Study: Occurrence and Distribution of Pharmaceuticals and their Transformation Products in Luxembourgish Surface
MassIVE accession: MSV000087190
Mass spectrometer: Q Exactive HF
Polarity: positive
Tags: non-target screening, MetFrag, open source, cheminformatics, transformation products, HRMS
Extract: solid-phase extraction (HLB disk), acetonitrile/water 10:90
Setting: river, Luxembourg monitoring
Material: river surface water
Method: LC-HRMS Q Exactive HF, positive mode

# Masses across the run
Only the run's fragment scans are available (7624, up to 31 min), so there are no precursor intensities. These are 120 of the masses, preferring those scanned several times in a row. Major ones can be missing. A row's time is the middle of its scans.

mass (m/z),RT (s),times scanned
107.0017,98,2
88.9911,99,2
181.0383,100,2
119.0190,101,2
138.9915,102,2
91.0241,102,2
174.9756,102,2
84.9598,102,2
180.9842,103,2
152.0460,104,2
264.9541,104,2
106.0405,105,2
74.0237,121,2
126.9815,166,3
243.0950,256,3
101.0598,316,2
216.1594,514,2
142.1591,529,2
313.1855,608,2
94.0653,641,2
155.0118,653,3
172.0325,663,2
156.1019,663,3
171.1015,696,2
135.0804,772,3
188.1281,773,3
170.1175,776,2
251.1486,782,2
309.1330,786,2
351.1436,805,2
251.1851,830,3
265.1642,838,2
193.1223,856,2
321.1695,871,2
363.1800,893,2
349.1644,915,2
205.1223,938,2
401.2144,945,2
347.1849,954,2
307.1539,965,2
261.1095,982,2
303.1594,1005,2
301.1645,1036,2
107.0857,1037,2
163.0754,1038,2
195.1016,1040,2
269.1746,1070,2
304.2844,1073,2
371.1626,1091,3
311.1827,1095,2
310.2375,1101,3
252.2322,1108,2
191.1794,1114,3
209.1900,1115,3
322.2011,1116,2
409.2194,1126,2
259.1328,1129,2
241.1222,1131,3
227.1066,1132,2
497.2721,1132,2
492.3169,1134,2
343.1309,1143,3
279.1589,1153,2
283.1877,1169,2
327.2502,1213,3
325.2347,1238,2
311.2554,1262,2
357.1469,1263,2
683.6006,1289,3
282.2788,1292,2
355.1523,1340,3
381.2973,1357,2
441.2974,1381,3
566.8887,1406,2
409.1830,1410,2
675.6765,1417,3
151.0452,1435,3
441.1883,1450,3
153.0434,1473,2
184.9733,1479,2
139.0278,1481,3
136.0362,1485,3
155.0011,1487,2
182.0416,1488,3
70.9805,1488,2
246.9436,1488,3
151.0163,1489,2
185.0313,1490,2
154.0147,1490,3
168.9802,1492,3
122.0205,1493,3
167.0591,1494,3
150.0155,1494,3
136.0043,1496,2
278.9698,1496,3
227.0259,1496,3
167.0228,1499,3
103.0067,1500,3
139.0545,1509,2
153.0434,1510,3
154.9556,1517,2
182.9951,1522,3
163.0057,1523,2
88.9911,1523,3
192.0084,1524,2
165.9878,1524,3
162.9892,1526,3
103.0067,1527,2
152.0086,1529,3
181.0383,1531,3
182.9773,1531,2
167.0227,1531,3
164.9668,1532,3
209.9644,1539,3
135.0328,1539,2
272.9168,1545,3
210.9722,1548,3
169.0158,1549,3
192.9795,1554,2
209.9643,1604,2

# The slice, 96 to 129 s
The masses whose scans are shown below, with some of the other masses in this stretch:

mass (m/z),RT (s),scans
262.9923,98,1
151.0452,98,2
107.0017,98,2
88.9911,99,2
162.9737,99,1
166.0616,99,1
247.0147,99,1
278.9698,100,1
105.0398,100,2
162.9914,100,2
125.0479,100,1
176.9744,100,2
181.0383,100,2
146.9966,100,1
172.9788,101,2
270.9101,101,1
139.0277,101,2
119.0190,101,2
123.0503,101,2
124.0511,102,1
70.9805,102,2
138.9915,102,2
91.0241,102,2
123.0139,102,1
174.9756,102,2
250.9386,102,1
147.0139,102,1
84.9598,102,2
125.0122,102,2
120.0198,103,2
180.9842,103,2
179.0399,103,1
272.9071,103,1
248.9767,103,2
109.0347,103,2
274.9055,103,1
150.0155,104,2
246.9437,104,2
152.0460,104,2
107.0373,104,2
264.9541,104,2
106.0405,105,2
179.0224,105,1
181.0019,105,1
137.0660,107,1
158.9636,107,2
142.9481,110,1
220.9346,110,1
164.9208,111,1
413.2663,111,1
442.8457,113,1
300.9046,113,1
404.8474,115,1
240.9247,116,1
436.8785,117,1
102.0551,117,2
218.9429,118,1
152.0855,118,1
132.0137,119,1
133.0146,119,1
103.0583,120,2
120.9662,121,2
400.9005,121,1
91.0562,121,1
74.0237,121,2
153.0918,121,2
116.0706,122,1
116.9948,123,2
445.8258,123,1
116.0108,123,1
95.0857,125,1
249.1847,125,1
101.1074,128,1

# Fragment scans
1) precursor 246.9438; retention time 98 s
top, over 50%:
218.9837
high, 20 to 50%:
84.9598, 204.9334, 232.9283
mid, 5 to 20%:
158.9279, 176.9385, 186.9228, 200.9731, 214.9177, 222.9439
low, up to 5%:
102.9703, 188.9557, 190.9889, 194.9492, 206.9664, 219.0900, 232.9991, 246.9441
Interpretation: Reads as inorganic or metal-containing ion. (p = 0.80)

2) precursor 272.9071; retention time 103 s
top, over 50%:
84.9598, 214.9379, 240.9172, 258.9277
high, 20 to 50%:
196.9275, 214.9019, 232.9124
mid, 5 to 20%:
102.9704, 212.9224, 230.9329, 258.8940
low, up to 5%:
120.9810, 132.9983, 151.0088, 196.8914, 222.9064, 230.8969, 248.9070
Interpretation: Reads as inorganic or metal-containing ion. (p = 0.65)

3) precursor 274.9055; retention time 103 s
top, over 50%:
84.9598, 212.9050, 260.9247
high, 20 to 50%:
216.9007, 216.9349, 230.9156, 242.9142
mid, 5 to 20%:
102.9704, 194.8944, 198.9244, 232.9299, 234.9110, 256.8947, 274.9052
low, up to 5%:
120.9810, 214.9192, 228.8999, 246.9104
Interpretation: Reads as inorganic or metal-containing ion. (p = 0.65)

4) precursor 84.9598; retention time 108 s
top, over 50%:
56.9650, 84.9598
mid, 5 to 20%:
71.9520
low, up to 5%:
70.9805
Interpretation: Reads as inorganic or metal-containing ion. This scan alone may not settle the call. (p = 0.75)

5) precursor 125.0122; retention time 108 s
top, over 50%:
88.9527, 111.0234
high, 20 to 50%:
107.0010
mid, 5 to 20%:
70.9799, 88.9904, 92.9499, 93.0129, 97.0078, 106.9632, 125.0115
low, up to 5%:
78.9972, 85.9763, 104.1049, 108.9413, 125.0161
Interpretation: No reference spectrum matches. Formula: undetermined. Losses from the precursor: H2O to 107.0010, 2 H2O to 88.9904.

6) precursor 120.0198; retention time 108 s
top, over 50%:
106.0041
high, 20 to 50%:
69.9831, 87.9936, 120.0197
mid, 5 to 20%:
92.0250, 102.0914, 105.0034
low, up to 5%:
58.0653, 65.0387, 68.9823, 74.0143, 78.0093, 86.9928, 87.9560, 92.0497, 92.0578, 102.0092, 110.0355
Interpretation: Tentative composition C5H2N3O+. May be an in-source fragment. (p = 0.89).
Fragment ions: 92.0250 = C4H2N3+ (CO lost); 106.0041 = C4N3O+ (CH2 lost); 120.0197 = C5H2N3O+ precursor

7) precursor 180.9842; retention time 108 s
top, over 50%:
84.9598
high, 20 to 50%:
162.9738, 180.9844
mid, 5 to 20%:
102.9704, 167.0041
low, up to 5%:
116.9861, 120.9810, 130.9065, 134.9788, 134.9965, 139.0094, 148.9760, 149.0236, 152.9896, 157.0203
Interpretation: Reads as inorganic or metal-containing ion. (p = 0.80)

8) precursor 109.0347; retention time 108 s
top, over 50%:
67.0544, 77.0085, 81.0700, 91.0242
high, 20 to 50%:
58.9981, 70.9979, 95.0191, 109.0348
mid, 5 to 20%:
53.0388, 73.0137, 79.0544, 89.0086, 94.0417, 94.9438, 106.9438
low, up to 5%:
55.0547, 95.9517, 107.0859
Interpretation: Reads as magnesium adduct ion (MgCH9O4+). (p = 0.77)

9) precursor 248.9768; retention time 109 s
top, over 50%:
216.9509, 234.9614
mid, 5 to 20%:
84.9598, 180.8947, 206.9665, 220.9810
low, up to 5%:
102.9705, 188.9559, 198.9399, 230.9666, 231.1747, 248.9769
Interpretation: Reads as inorganic or metal-containing ion. (p = 0.80)

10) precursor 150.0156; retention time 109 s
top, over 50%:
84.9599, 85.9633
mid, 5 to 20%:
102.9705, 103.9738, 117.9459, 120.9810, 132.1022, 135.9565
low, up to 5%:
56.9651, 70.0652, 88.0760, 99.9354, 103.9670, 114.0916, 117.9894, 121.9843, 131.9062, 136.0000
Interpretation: Reads as inorganic or metal-containing ion. (p = 0.80)

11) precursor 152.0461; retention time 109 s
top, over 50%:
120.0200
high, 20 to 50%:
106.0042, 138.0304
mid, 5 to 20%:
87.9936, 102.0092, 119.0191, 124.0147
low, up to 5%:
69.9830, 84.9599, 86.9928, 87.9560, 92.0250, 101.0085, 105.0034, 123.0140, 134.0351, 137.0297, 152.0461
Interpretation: Likely formula C6H5N3O2 ([M+H]+, ion C6H6N3O2+). (p = 0.90).
Fragment ions: 106.0042 = C4N3O+ (C2H6O lost); 124.0147 = C4H2N3O2+ (C2H4 lost); 138.0304 = C5H4N3O2+ (CH2 lost); 152.0461 = C6H6N3O2+ precursor

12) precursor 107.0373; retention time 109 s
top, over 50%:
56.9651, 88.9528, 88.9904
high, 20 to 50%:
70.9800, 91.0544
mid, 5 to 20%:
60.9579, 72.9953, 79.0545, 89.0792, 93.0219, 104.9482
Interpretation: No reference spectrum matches. Formula: undetermined.

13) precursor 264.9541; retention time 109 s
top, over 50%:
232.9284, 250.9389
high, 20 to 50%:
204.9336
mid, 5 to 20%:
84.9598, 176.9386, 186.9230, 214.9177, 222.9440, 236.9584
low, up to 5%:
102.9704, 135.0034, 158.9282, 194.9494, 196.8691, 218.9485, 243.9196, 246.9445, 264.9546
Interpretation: Reads as inorganic or metal-containing ion. (p = 0.80)

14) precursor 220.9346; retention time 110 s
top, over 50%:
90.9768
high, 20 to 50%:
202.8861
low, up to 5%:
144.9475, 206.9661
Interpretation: Reads as inorganic or metal-containing ion. (p = 0.65)

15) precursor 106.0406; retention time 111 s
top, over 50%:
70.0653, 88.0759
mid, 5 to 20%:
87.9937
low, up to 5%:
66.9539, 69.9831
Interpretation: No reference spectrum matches. Formula: undetermined. By mass alone: 70.0653 C4H8N+.

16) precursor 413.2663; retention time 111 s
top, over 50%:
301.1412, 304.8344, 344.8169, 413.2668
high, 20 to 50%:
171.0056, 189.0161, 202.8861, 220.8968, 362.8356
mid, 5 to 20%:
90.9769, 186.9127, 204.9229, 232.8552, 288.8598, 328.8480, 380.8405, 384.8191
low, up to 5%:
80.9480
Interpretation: [M+Na]+ of C24H38O4; a weak lead is Diisooctyl phthalate, CC(C)CCCCCOC(=O)c1ccccc1C(=O)OCCCCCC(C)C or something close to it.

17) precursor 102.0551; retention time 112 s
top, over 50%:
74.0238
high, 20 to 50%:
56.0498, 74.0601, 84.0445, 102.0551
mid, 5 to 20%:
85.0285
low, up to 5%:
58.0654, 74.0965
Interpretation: Likely Homoserine lactone, NC1CCOC1=O (C4H7NO2, [M+H]+). (p = 0.76).
Possible structures for C4H7NO2 [M+H]+ (probability): Homoserine lactone, NC1CCOC1=O 0.76; something else 0.24
Fragment ions: 56.0498 = C3H6N+ (CH2O2 lost); 74.0238 = C2H4NO2+ (C2H4 lost); 74.0601 = C3H8NO+ (CO lost); 84.0445 = C4H6NO+ (H2O lost); 85.0285 = C4H5O2+ (NH3 lost); 102.0551 = C4H8NO2+ precursor

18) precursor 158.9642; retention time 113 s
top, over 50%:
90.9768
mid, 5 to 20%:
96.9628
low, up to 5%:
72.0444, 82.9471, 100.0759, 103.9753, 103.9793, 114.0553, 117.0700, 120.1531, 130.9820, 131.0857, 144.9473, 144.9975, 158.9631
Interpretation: Reads as salt cluster ion. (p = 0.65)

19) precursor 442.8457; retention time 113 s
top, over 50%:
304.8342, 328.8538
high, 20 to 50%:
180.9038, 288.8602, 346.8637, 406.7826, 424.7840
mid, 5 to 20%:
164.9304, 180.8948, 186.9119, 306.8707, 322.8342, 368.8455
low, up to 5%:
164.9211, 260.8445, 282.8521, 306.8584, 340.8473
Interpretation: Reads as inorganic or metal-containing ion. (p = 0.80)

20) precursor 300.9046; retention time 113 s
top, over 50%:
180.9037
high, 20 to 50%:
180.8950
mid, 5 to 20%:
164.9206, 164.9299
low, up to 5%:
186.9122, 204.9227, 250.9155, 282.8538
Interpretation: Reads as inorganic or metal-containing ion. (p = 0.80)

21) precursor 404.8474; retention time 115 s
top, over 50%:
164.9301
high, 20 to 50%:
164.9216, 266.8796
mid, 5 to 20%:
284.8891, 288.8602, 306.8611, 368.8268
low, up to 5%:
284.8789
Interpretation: Reads as inorganic or metal-containing ion. (p = 0.80)

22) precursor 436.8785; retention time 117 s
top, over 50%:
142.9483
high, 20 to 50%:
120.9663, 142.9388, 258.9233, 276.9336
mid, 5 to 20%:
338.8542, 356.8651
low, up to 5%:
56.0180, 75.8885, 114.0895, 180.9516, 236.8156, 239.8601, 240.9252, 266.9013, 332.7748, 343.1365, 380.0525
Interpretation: Reads as inorganic or metal-containing ion. (p = 0.65)

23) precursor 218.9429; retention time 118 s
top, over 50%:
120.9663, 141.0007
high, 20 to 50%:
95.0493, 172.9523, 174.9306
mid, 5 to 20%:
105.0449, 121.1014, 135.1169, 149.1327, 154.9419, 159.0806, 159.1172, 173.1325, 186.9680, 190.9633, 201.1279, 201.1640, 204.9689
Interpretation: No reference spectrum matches. Formula: undetermined. Losses from the precursor: H3PO4 to 120.9663.

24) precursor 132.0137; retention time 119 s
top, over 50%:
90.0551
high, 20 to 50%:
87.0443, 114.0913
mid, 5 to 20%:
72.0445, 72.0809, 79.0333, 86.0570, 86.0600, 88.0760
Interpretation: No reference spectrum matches. Formula: undetermined.

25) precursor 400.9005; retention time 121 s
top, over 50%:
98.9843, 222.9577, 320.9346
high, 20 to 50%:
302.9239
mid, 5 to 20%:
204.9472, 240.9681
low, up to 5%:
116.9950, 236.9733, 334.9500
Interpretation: Reads as inorganic or metal-containing ion. (p = 0.80)

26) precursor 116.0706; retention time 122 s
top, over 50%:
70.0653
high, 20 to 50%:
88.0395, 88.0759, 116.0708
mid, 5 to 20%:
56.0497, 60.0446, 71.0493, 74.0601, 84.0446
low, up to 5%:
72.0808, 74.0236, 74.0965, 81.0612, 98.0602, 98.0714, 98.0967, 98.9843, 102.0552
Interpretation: Likely Proline, O=C(O)C1CCCN1 (C5H9NO2, [M+H]+). (p = 0.77).
Possible structures for C5H9NO2 [M+H]+ (probability): Proline, O=C(O)C1CCCN1 0.77; something else 0.23
Fragment ions: 56.0497 = C3H6N+ (C2H4O2 lost); 60.0446 = C2H6NO+ (C3H4O lost); 70.0653 = C4H8N+ pyrrolinium (proline/pyrrolidine immonium); 71.0493 = C4H7O+ (CH3NO lost); 72.0808 = C4H10N+ (CO2 lost); 74.0601 = C3H8NO+ (C2H2O lost); 84.0446 = C4H6NO+ (CH4O lost); 88.0395 = C3H6NO2+ (C2H4 lost); 88.0759 = C4H10NO+ (CO lost); 116.0708 = C5H10NO2+ precursor

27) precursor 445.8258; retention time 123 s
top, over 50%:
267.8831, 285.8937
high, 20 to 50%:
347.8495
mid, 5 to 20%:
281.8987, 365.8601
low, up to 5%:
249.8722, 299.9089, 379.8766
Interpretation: Reads as inorganic or metal-containing ion. (p = 0.80)

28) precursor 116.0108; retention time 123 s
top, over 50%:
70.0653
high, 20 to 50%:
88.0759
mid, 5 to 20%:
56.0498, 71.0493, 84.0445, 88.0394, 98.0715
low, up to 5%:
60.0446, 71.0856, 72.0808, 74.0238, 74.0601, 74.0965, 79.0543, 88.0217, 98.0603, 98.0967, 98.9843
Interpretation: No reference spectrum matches. Formula: undetermined.

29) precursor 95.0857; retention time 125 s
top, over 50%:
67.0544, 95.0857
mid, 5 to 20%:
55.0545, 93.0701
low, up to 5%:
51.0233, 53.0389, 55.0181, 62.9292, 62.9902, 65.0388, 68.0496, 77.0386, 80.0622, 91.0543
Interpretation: Ion formula C7H11+; adduct and structure open. (p = 1.00).
Fragment ions: 53.0389 = C4H5+ (C3H6 lost); 55.0545 = C4H7+ (C3H4 lost); 65.0388 = C5H5+ (C2H6 lost); 67.0544 = C5H7+ (C2H4 lost); 95.0857 = C7H11+ precursor

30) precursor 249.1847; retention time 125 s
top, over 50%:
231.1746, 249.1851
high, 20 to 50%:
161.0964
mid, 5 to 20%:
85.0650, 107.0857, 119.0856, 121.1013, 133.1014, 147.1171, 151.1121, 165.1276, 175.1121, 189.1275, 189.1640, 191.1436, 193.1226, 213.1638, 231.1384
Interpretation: Likely formula C16H24O2 ([M+H]+, ion C16H25O2+). (p = 0.79).
Fragment ions: 85.0650 = C5H9O+ (C11H16O lost); 107.0857 = C8H11+ (C8H14O2 lost); 119.0856 = C9H11+ (C7H14O2 lost); 121.1013 = C9H13+ (C7H12O2 lost); 133.1014 = C10H13+ (C6H12O2 lost); 147.1171 = C11H15+ (C5H10O2 lost); 151.1121 = C10H15O+ (C6H10O lost); 161.0964 = C11H13O+ (C5H12O lost); 165.1276 = C11H17O+ (C5H8O lost); 175.1121 = C12H15O+ (C4H10O lost); 189.1275 = C13H17O+ (C3H8O lost); 189.1640 = C14H21+ (C2H4O2 lost); 191.1436 = C13H19O+ (C3H6O lost); 193.1226 = C12H17O2+ (C4H8 lost); 213.1638 = C16H21+ (2 H2O lost); 231.1746 = C16H23O+ (H2O lost); 249.1851 = C16H25O2+ precursor

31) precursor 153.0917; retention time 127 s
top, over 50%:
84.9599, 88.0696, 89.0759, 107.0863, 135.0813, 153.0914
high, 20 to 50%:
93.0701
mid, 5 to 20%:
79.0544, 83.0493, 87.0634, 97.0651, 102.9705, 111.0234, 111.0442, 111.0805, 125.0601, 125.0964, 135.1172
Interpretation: Ion formula C9H13O2+; adduct and structure open. (p = 0.92).
Fragment ions: 79.0544 = C6H7+ (C3H6O2 lost); 83.0493 = C5H7O+ (C4H6O lost); 93.0701 = C7H9+ (C2H4O2 lost); 97.0651 = C6H9O+ (C3H4O lost); 107.0863 = C8H11+ (CH2O2 lost); 111.0442 = C6H7O2+ (C3H6 lost); 111.0805 = C7H11O+ (C2H2O lost); 125.0601 = C7H9O2+ (C2H4 lost); 125.0964 = C8H13O+ (CO lost); 135.0813 = C9H11O+ (H2O lost); 153.0914 = C9H13O2+ precursor

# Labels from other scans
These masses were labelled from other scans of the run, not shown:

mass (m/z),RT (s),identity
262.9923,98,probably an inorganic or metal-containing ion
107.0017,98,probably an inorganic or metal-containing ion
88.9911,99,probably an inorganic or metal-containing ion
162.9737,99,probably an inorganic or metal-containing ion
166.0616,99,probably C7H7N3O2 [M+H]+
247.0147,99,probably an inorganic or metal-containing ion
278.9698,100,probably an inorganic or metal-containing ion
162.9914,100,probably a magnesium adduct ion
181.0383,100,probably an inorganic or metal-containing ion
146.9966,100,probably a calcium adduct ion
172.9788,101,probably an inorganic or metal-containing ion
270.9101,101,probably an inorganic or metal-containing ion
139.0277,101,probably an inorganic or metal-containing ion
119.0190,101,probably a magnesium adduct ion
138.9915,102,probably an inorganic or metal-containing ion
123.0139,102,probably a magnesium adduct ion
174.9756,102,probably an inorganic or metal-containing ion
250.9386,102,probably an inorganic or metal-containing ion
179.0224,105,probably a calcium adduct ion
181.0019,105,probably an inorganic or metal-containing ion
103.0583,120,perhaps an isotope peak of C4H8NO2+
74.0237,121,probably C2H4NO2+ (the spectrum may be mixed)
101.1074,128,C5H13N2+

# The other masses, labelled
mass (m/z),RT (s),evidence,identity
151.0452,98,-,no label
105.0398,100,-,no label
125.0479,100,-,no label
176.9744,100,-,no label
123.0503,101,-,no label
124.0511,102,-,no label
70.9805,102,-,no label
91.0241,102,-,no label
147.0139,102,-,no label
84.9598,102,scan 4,probably an inorganic or metal-containing ion
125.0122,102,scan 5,no label
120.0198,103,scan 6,tentatively C5H2N3O+
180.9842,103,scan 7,probably an inorganic or metal-containing ion
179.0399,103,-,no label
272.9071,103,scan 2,probably an inorganic or metal-containing ion
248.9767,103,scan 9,probably an inorganic or metal-containing ion
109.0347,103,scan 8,probably a magnesium adduct ion
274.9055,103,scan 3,probably an inorganic or metal-containing ion
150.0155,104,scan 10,probably an inorganic or metal-containing ion
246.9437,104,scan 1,probably an inorganic or metal-containing ion
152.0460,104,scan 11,probably C6H5N3O2 [M+H]+
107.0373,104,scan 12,no label
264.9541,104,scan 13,probably an inorganic or metal-containing ion
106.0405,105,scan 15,no label
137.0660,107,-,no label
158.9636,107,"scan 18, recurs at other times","probably a salt cluster ion (perhaps background, or a peak's tail)"
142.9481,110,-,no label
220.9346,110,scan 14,probably an inorganic or metal-containing ion
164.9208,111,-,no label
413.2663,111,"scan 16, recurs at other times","tentatively Diisooctyl phthalate or an isomer, C24H38O4 [M+Na]+, usually a lab contaminant (perhaps background, or a peak's tail)"
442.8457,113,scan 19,probably an inorganic or metal-containing ion
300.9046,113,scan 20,probably an inorganic or metal-containing ion
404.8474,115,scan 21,probably an inorganic or metal-containing ion
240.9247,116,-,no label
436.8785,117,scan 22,probably an inorganic or metal-containing ion
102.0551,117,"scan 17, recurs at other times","likely Homoserine lactone, C4H7NO2 [M+H]+ (perhaps background, or a peak's tail)"
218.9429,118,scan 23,no label
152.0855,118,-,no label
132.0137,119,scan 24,no label
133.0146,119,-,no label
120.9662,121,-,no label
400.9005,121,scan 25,probably an inorganic or metal-containing ion
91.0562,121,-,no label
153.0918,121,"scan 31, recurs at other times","C9H13O2+ (perhaps background, or a peak's tail)"
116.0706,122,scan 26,"likely Proline, C5H9NO2 [M+H]+"
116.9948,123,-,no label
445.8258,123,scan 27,probably an inorganic or metal-containing ion
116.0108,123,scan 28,no label
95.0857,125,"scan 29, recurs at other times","C7H11+ (perhaps background, or a peak's tail)"
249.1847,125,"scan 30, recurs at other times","probably C16H24O2 [M+H]+ (perhaps background, or a peak's tail)"